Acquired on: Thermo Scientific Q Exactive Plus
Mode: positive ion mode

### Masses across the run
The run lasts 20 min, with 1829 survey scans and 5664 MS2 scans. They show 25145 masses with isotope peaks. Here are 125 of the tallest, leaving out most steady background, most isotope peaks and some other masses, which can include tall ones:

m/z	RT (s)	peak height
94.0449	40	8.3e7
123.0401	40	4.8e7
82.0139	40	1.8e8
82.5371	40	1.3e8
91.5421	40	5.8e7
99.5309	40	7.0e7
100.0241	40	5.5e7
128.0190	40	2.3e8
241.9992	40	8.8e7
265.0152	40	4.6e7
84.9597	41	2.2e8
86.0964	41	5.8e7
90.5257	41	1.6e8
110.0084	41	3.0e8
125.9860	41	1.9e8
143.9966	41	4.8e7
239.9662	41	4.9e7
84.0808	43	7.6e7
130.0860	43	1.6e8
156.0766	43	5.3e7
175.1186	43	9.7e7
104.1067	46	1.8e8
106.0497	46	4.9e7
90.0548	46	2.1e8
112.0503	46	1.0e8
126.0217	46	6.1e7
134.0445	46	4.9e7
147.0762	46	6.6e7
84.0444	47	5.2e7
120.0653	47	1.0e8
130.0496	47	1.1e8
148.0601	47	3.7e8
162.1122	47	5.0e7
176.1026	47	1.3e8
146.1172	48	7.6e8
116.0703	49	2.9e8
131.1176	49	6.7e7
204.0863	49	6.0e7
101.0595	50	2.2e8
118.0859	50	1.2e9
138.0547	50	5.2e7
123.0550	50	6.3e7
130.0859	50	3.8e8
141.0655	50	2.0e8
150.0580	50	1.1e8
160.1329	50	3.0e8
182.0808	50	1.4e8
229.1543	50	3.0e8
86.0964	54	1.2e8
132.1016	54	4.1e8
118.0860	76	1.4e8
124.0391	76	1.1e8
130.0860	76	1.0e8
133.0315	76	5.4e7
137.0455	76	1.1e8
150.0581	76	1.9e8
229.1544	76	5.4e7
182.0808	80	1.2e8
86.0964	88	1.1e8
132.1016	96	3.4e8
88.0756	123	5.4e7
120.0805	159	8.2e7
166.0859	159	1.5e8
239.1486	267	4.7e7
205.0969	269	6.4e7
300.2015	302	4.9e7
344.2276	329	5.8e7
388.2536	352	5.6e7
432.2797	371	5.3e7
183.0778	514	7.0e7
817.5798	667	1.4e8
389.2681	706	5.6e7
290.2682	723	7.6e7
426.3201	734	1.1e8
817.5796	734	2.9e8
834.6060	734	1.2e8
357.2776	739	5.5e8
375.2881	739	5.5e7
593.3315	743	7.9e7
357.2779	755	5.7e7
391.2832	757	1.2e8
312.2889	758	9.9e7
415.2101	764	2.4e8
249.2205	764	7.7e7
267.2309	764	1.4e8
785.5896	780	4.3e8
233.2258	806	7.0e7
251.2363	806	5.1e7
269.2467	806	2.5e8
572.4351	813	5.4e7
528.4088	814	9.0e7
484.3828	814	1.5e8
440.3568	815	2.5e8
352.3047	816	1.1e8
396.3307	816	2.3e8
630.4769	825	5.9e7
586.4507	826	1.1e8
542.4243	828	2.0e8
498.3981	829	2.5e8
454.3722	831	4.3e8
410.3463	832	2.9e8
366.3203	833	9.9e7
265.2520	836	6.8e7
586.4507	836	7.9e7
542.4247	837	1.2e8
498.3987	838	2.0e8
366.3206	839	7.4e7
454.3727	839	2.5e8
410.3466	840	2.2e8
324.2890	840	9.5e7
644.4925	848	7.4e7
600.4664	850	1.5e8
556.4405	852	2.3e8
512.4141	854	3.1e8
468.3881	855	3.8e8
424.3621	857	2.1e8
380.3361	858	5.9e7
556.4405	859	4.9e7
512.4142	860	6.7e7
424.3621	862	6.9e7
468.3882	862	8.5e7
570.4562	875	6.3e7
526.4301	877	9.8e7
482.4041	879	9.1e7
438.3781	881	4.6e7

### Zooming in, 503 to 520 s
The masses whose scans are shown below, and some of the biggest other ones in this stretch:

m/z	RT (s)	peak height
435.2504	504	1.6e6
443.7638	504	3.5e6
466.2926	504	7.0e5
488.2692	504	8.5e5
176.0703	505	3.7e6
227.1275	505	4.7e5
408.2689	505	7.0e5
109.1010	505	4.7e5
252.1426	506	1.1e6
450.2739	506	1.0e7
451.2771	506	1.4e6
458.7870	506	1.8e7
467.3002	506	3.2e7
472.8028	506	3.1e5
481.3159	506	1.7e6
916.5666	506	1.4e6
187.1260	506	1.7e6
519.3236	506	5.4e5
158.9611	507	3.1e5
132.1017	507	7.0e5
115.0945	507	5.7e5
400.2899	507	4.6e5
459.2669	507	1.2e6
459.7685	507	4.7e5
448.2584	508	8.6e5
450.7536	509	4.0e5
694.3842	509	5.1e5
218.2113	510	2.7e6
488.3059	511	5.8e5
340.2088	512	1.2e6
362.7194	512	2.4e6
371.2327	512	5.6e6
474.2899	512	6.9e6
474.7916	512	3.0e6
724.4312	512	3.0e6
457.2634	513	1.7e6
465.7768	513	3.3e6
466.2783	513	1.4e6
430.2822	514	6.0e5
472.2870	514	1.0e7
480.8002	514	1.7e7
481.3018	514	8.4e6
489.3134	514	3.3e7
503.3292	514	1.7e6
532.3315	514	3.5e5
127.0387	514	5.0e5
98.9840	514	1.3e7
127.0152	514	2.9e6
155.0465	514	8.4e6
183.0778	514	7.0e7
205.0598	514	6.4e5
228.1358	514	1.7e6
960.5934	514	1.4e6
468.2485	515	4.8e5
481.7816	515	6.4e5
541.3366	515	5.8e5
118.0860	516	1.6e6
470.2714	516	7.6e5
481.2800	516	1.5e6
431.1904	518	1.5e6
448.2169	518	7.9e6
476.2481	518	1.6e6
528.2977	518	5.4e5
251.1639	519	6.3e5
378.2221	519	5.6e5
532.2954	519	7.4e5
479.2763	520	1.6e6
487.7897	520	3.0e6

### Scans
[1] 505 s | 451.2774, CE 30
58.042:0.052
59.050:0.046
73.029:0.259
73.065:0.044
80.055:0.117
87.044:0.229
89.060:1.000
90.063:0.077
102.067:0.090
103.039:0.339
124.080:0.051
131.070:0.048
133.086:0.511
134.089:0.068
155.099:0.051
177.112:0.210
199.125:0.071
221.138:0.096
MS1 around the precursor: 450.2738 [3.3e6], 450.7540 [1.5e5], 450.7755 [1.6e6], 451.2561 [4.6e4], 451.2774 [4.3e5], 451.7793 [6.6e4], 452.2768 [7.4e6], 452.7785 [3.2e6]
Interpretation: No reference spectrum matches. Formula: undetermined. Low-mass fragments fit 103.039 C4H7O3+, 89.060 C4H9O2+, 87.044 C4H7O2+, 73.029 C3H5O2+. Often a marker: 89.060 (polyethylene glycol unit); isomers are possible. The spectrum may be mixed.

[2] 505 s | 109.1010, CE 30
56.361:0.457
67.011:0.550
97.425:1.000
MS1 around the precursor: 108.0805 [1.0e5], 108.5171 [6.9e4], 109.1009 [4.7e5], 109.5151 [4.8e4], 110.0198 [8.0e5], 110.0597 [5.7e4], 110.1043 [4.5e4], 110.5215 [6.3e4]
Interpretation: Tentative composition C8H13+. May be an in-source fragment. Some main peaks are unassigned, so the spectrum may be mixed.

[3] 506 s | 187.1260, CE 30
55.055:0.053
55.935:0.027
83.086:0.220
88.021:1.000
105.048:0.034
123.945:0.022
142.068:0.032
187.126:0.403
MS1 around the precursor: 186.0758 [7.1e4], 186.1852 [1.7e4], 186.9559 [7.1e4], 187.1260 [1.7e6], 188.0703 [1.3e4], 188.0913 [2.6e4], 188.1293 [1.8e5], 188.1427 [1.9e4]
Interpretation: [M+H]+ of C9H18N2S; a weak lead is 3-cyclohexyl-1,1-dimethylthiourea, CN(C)C(=S)NC1CCCCC1 or something close to it.
Chance of each structure for C9H18N2S [M+H]+: 3-cyclohexyl-1,1-dimethylthiourea, CN(C)C(=S)NC1CCCCC1: 0.47; none of these: 0.53
Annotated peaks: 55.055 = C4H7+; 83.086 = C6H11+; 88.021 = C3H6NS+ (loss of C6H13N); 187.126 = C9H19N2S+ (precursor)

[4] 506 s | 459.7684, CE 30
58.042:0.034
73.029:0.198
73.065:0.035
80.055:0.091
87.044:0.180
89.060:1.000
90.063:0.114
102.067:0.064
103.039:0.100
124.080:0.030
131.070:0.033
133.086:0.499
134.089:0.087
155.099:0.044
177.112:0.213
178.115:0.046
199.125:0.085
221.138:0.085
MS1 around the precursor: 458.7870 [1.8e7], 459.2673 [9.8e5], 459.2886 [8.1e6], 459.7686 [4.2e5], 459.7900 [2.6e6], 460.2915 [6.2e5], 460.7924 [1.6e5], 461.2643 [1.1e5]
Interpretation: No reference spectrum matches. Formula: undetermined. Low-mass fragments fit 103.039 C4H7O3+, 89.060 C4H9O2+, 87.044 C4H7O2+, 73.029 C3H5O2+. Often a marker: 89.060 (polyethylene glycol unit); isomers are possible. The spectrum may be mixed.

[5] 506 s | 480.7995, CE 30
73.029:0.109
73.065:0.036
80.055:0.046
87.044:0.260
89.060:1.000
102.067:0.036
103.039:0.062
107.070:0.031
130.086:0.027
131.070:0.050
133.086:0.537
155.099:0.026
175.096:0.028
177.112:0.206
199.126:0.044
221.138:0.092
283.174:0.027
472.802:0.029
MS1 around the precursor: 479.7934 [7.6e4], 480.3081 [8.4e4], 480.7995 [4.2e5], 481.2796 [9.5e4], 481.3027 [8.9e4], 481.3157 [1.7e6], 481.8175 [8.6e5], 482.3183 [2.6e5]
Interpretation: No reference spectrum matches. Formula: undetermined. Low-mass fragments fit 131.070 C6H11O3+, 103.039 C4H7O3+, 89.060 C4H9O2+, 87.044 C4H7O2+, 73.029 C3H5O2+. Often a marker: 89.060 (polyethylene glycol unit); isomers are possible. The spectrum may be mixed.

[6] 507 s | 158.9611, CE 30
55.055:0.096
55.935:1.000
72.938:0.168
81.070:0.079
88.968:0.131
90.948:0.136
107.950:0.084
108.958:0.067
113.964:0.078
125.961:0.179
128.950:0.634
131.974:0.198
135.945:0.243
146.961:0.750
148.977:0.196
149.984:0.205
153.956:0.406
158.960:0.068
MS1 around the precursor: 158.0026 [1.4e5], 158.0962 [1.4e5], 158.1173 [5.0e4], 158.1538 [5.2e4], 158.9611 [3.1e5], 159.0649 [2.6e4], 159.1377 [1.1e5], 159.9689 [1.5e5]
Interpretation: Reads as inorganic or metal-containing ion.

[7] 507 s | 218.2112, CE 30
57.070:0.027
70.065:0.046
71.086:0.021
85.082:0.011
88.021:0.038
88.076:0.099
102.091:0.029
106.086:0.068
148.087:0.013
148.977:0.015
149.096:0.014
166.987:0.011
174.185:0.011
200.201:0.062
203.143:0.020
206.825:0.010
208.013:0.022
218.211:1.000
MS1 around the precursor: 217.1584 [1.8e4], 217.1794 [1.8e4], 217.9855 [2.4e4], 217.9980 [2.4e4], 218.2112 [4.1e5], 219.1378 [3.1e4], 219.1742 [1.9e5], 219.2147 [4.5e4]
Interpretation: [M+H]+ of C12H27NO2; best candidate, uncertain: 2-[2-hydroxyethyl(octyl)amino]ethanol, CCCCCCCCN(CCO)CCO. Likely class: Organonitrogen compounds.
Chance of each structure: 2-[2-hydroxyethyl(octyl)amino]ethanol, CCCCCCCCN(CCO)CCO as [M+H]+: 0.57; Dodecanoic acid, CCCCCCCCCCCC(=O)O as [M+NH4]+: 0.07; none of these: 0.36
Annotated peaks: 57.070 = C4H9+; 70.065 = C4H8N+; 71.086 = C5H11+; 88.076 = C4H10NO+; 102.091 = C5H12NO+; 106.086 = C4H12NO2+; 174.185 = C10H24NO+ (loss of C2H4O); 200.201 = C12H26NO+ (loss of H2O); 218.211 = C12H28NO2+ (precursor)

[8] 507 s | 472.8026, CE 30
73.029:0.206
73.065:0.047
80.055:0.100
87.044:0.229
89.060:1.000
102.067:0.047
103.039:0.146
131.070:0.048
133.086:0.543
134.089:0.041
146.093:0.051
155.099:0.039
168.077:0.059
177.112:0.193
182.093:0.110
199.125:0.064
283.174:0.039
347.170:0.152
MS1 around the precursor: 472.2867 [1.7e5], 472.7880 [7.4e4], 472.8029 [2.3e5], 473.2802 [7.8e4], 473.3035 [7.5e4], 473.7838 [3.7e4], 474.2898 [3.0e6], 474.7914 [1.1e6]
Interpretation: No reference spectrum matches. Formula: undetermined. Low-mass fragments fit 103.039 C4H7O3+, 89.060 C4H9O2+, 87.044 C4H7O2+, 73.029 C3H5O2+. Often a marker: 89.060 (polyethylene glycol unit); isomers are possible. The spectrum may be mixed.

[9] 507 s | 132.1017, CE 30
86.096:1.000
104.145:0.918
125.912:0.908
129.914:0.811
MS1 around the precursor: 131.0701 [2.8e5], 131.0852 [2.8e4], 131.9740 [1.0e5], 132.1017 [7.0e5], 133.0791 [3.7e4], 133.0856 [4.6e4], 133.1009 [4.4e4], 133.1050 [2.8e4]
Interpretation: Likely formula C6H13NO2 ([M+H]+, ion C6H14NO2+). Some main peaks are unassigned, so the spectrum may be mixed.

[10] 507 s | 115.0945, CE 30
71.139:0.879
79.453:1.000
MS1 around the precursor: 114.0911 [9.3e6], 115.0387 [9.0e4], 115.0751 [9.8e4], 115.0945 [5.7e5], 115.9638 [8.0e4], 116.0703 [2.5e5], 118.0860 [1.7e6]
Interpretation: Tentative composition C6H12NO+. What was isolated is the M+1 isotope of that ion.

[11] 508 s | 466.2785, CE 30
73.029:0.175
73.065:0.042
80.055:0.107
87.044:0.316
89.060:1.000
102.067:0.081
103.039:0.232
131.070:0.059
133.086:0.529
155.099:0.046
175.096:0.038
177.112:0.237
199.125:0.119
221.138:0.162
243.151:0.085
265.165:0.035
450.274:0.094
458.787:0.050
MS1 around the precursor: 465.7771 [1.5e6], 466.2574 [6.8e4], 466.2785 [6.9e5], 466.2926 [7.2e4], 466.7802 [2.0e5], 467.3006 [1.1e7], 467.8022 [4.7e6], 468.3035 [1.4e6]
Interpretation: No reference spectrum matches. Candidate ion formulas, none certain: C25H40NO7+ 0.45. Low-mass fragments fit 131.070 C6H11O3+, 103.039 C4H7O3+, 89.060 C4H9O2+, 87.044 C4H7O2+, 73.029 C3H5O2+. Often a marker: 89.060 (polyethylene glycol unit); isomers are possible. The spectrum may be mixed.

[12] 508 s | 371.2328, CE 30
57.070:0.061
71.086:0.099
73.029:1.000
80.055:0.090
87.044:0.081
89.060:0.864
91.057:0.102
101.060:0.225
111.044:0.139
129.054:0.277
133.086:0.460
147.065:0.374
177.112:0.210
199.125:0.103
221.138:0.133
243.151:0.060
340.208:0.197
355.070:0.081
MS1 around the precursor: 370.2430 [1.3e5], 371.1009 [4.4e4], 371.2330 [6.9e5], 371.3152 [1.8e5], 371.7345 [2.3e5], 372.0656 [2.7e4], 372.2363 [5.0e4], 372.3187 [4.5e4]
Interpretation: Reads as multiply charged ion. Another ion of the same compound would help confirm this.

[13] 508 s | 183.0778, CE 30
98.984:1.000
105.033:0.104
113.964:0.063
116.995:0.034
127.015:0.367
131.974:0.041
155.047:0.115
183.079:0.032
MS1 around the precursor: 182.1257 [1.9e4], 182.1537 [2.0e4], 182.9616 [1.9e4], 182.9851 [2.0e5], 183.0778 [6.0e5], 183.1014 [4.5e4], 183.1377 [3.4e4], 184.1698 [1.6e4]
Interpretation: Likely Triethyl phosphate, CCOP(=O)(OCC)OCC or a close isomer (C6H15O4P, [M+H]+). Likely class: Organic phosphoric acids and derivatives.
Chance of each structure for C6H15O4P [M+H]+: Triethyl phosphate, CCOP(=O)(OCC)OCC: 0.48; none of these: 0.52
Annotated peaks: 98.984 = H4O4P+ (loss of C6H12); 127.015 = C2H8O4P+ (loss of C4H8); 155.047 = C4H12O4P+ (loss of C2H4); 183.079 = C6H16O4P+ (precursor)

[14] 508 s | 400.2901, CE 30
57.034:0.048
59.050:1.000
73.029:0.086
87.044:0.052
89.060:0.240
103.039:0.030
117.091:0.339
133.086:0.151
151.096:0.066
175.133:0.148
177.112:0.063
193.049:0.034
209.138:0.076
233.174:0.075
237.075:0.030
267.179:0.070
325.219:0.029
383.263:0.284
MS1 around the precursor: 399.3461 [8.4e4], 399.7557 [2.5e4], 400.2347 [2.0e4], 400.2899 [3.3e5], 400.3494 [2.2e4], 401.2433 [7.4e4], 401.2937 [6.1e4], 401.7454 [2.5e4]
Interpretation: Likely formula C18H38O8 ([M+NH4]+, ion C18H42NO8+).
Chance of each structure for C18H38O8 [M+NH4]+: CC(CO)OCC(C)OCC(C)OCC(C)OCCOCCOCCO (in silico): 0.17; none of these: 0.83
Annotated peaks: 57.034 = C3H5O+; 59.050 = C3H7O+; 73.029 = C3H5O2+; 87.044 = C4H7O2+; 89.060 = C4H9O2+; 117.091 = C6H13O2+; 151.096 = C6H15O4+; 175.133 = C9H19O3+; 177.112 = C8H17O4+; 209.138 = C9H21O5+; 267.179 = C12H27O6+; 383.263 = C18H39O8+ (loss of NH3)

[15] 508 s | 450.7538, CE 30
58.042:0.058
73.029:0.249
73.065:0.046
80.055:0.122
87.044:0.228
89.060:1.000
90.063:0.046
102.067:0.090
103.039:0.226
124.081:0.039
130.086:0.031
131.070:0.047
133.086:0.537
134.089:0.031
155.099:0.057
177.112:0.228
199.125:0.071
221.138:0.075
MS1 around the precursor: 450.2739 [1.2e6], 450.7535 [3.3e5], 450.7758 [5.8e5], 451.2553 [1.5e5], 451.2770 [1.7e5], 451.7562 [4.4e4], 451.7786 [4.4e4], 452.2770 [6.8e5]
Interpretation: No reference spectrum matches. Formula: undetermined. Low-mass fragments fit 103.039 C4H7O3+, 89.060 C4H9O2+, 87.044 C4H7O2+, 73.029 C3H5O2+. Often a marker: 89.060 (polyethylene glycol unit); isomers are possible. The spectrum may be mixed.

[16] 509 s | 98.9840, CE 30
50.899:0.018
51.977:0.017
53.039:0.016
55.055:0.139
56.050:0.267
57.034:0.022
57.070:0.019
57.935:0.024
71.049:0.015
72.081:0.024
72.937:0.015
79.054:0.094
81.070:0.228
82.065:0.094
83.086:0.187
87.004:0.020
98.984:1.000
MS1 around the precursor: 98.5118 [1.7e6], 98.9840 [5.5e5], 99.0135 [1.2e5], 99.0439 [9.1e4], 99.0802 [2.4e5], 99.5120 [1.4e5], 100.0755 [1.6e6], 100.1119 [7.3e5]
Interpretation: Ion formula H4O4P+; adduct and structure open. May be an in-source fragment. The spectrum may be mixed.

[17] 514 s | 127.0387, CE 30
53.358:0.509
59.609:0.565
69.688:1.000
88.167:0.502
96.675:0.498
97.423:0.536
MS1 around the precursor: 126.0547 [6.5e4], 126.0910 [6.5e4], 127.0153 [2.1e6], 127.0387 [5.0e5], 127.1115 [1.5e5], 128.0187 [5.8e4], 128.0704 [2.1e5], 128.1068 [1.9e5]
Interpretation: Tentative composition C6H7O3+. Another ion of the same compound would help confirm this. Some main peaks are unassigned, so the spectrum may be mixed. The spectrum may be mixed.

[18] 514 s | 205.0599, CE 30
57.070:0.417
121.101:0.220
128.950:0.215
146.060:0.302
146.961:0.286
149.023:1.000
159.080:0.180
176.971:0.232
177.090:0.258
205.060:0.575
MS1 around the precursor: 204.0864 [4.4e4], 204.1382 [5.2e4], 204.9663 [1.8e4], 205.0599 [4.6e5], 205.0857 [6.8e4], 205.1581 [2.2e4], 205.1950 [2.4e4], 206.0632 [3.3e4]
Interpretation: Comes out with scan 13, and the two masses fit one molecule, C6H15O4P, as [M+H]+ there and [M+Na]+ here. That would make the ion C6H15NaO4P+.

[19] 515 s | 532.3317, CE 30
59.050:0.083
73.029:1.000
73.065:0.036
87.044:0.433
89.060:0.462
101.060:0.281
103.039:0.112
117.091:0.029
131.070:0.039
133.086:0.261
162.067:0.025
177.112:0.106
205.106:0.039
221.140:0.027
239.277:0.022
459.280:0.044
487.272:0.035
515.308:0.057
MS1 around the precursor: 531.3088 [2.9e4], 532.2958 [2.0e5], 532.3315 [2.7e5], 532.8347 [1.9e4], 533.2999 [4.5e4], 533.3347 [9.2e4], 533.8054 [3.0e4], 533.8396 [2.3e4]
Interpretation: Tentative composition C23H50NO12+. This spectrum alone may not be enough to confirm it.
Annotated peaks: 59.050 = C3H7O+; 73.029 = C3H5O2+; 87.044 = C4H7O2+; 89.060 = C4H9O2+; 101.060 = C5H9O2+; 103.039 = C4H7O3+; 177.112 = C8H17O4+; 459.280 = C20H43O11+ (loss of C3H7NO)

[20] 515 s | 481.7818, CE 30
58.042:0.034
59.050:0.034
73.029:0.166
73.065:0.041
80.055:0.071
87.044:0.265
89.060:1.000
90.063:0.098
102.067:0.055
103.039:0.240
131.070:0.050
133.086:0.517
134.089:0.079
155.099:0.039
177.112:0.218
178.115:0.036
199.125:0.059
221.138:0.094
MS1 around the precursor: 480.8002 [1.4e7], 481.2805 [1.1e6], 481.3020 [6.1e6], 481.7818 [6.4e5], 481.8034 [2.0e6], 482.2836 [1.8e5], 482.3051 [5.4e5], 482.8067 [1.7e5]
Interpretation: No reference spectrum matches. Formula: undetermined. Low-mass fragments fit 131.070 C6H11O3+, 103.039 C4H7O3+, 89.060 C4H9O2+, 87.044 C4H7O2+, 73.029 C3H5O2+. Often a marker: 89.060 (polyethylene glycol unit); isomers are possible. The spectrum may be mixed.

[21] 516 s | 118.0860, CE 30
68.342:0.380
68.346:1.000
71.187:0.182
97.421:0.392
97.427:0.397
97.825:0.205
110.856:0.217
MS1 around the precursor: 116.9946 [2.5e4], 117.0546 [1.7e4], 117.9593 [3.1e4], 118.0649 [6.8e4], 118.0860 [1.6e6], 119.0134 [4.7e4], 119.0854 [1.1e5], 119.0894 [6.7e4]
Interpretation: Tentative composition C5H12NO2+. This scan alone may not settle the call. Some main peaks are unassigned, so the spectrum may be mixed.

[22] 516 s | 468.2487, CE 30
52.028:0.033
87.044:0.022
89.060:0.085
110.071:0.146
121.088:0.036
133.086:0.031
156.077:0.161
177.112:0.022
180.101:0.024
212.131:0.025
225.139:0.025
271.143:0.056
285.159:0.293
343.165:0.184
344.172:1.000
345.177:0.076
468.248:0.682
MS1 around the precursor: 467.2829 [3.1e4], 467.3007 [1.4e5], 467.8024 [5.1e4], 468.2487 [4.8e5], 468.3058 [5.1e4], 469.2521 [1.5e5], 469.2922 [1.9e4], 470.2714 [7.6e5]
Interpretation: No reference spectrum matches. Candidate ion formulas, none certain: C26H34N3O5+ 0.77. Top candidate: [M+H]+ of C26H33N3O5. Assuming C26H34N3O5+: fragment formulas: 343.165 C19H23N2O4+, 285.159 C17H21N2O2+, 271.143 C16H19N2O2+, 156.077 C6H10N3O2+, 110.071 C5H8N3+.

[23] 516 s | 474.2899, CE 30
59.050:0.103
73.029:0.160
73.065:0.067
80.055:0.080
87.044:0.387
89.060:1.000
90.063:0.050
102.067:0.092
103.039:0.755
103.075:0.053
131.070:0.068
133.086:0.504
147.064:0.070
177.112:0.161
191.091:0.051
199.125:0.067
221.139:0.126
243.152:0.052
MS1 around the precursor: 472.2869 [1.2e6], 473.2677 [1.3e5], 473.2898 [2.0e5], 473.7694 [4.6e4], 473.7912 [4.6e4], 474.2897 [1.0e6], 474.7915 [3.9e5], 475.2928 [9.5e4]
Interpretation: Reads as multiply charged ion. Another ion of the same compound would help confirm this.

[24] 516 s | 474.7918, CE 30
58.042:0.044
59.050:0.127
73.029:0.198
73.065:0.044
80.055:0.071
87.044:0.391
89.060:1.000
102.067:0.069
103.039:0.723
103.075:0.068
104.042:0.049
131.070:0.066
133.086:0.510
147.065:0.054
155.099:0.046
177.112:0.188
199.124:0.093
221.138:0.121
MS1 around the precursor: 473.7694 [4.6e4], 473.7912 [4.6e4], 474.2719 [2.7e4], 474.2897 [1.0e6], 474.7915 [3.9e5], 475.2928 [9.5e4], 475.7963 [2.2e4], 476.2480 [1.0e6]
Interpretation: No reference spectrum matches. Formula: undetermined. Low-mass fragments fit 147.065 C6H11O4+, 131.070 C6H11O3+, 103.075 C5H11O2+, 103.039 C4H7O3+, 89.060 C4H9O2+, 87.044 C4H7O2+, 73.029 C3H5O2+, 59.050 C3H7O+. Often a marker: 89.060 (polyethylene glycol unit); isomers are possible. The spectrum may be mixed.

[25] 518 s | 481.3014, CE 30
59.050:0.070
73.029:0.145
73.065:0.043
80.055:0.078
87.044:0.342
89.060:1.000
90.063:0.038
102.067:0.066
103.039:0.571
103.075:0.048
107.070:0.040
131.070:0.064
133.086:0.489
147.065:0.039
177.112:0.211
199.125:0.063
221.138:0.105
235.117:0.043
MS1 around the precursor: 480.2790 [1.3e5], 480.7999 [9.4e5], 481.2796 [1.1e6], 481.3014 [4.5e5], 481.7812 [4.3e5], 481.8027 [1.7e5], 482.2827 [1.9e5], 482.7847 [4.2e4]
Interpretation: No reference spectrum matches. Candidate ion formulas, none certain: C24H41N4O6+ 0.26. Low-mass fragments fit 131.070 C6H11O3+, 103.039 C4H7O3+, 89.060 C4H9O2+, 87.044 C4H7O2+, 73.029 C3H5O2+, 59.050 C3H7O+. Often a marker: 89.060 (polyethylene glycol unit); isomers are possible. The spectrum may be mixed.

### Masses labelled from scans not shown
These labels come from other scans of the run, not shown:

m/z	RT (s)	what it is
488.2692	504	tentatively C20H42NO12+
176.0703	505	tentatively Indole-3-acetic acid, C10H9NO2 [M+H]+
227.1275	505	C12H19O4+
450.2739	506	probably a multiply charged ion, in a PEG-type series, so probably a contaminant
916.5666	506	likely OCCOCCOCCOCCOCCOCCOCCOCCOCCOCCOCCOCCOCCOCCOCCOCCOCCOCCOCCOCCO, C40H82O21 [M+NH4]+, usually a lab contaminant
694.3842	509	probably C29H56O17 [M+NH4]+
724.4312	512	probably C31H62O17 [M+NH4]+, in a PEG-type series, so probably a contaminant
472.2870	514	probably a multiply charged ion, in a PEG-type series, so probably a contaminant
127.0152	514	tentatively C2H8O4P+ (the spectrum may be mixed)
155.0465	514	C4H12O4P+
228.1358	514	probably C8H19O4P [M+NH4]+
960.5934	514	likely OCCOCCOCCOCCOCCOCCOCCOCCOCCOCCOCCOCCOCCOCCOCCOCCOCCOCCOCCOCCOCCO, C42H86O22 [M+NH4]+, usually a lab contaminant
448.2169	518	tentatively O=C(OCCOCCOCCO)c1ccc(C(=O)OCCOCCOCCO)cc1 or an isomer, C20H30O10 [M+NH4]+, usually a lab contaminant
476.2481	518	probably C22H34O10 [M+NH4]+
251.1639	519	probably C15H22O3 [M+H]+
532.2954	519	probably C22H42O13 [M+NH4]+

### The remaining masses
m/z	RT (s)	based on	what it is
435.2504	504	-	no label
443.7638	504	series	likely an ethoxylated polymer, in a series with steps of C2H4O
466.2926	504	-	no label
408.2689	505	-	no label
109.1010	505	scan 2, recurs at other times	tentatively C8H13+ (the spectrum may be mixed) (perhaps background, or a peak's tail)
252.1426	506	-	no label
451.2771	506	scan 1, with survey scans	probably an isotope peak of 450.2739
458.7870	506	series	likely an ethoxylated polymer, in a series with steps of C2H4O
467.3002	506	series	likely an ethoxylated polymer, in a series with steps of C2H4O
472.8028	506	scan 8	no label
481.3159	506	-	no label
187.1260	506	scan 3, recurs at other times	tentatively 3-cyclohexyl-1,1-dimethylthiourea or an isomer, C9H18N2S [M+H]+ (perhaps background, or a peak's tail)
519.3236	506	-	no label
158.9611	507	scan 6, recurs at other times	probably an inorganic or metal-containing ion (perhaps background, or a peak's tail)
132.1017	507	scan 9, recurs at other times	probably C6H13NO2 [M+H]+ (the spectrum may be mixed) (perhaps background, or a peak's tail)
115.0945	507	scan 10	perhaps an isotope peak of C6H12NO+
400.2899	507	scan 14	probably C18H38O8 [M+NH4]+
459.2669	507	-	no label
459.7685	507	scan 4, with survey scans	probably an isotope peak of 459.2669
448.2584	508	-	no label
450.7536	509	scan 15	no label
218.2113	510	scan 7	tentatively 2-[2-hydroxyethyl(octyl)amino]ethanol, C12H27NO2 [M+H]+, usually a lab contaminant
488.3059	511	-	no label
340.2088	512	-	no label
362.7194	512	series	likely an ethoxylated polymer, in a series with steps of C2H4O
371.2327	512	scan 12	probably a multiply charged ion, in a PEG-type series, so probably a contaminant
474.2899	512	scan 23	probably a multiply charged ion
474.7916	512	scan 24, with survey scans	probably an isotope peak of 474.2899
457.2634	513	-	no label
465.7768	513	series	likely an ethoxylated polymer, in a series with steps of C2H4O
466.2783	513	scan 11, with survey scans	probably an isotope peak of 465.7768
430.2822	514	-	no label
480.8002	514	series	likely an ethoxylated polymer, in a series with steps of C2H4O
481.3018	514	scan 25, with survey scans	probably an isotope peak of 480.8002
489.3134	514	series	likely an ethoxylated polymer, in a series with steps of C2H4O
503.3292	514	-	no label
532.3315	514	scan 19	tentatively C23H50NO12+
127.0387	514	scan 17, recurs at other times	tentatively C6H7O3+ (the spectrum may be mixed) (perhaps background, or a peak's tail)
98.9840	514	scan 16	probably H4O4P+ (the spectrum may be mixed)
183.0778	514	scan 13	likely Triethyl phosphate or an isomer, C6H15O4P [M+H]+, usually a lab contaminant
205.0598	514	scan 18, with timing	probably [M+Na]+ of the molecule that gives 183.0778 (likely Triethyl phosphate or an isomer), usually a lab contaminant
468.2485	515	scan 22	no label
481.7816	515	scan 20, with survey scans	probably an isotope peak of 481.2800
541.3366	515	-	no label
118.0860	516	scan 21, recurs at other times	tentatively C5H12NO2+ (the spectrum may be mixed) (perhaps background, or a peak's tail)
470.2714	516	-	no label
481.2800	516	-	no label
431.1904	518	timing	probably [M+H]+ of the molecule that gives 448.2169 (tentatively O=C(OCCOCCOCCO)c1ccc(C(=O)OCCOCCOCCO)cc1 or an isomer), usually a lab contaminant
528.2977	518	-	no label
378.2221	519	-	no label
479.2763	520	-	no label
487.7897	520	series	likely an ethoxylated polymer, in a series with steps of C2H4O

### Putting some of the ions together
- At 514 s, 2 masses probably come from one molecule, likely Triethyl phosphate or an isomer (C6H15O4P), usually a lab contaminant: 183.0778 [M+H]+ and 205.0598 [M+Na]+.
- At 518 s, 2 masses probably come from one molecule, tentatively O=C(OCCOCCOCCO)c1ccc(C(=O)OCCOCCOCCO)cc1 or an isomer (C20H30O10), usually a lab contaminant: 448.2169 [M+NH4]+ and 431.1904 [M+H]+.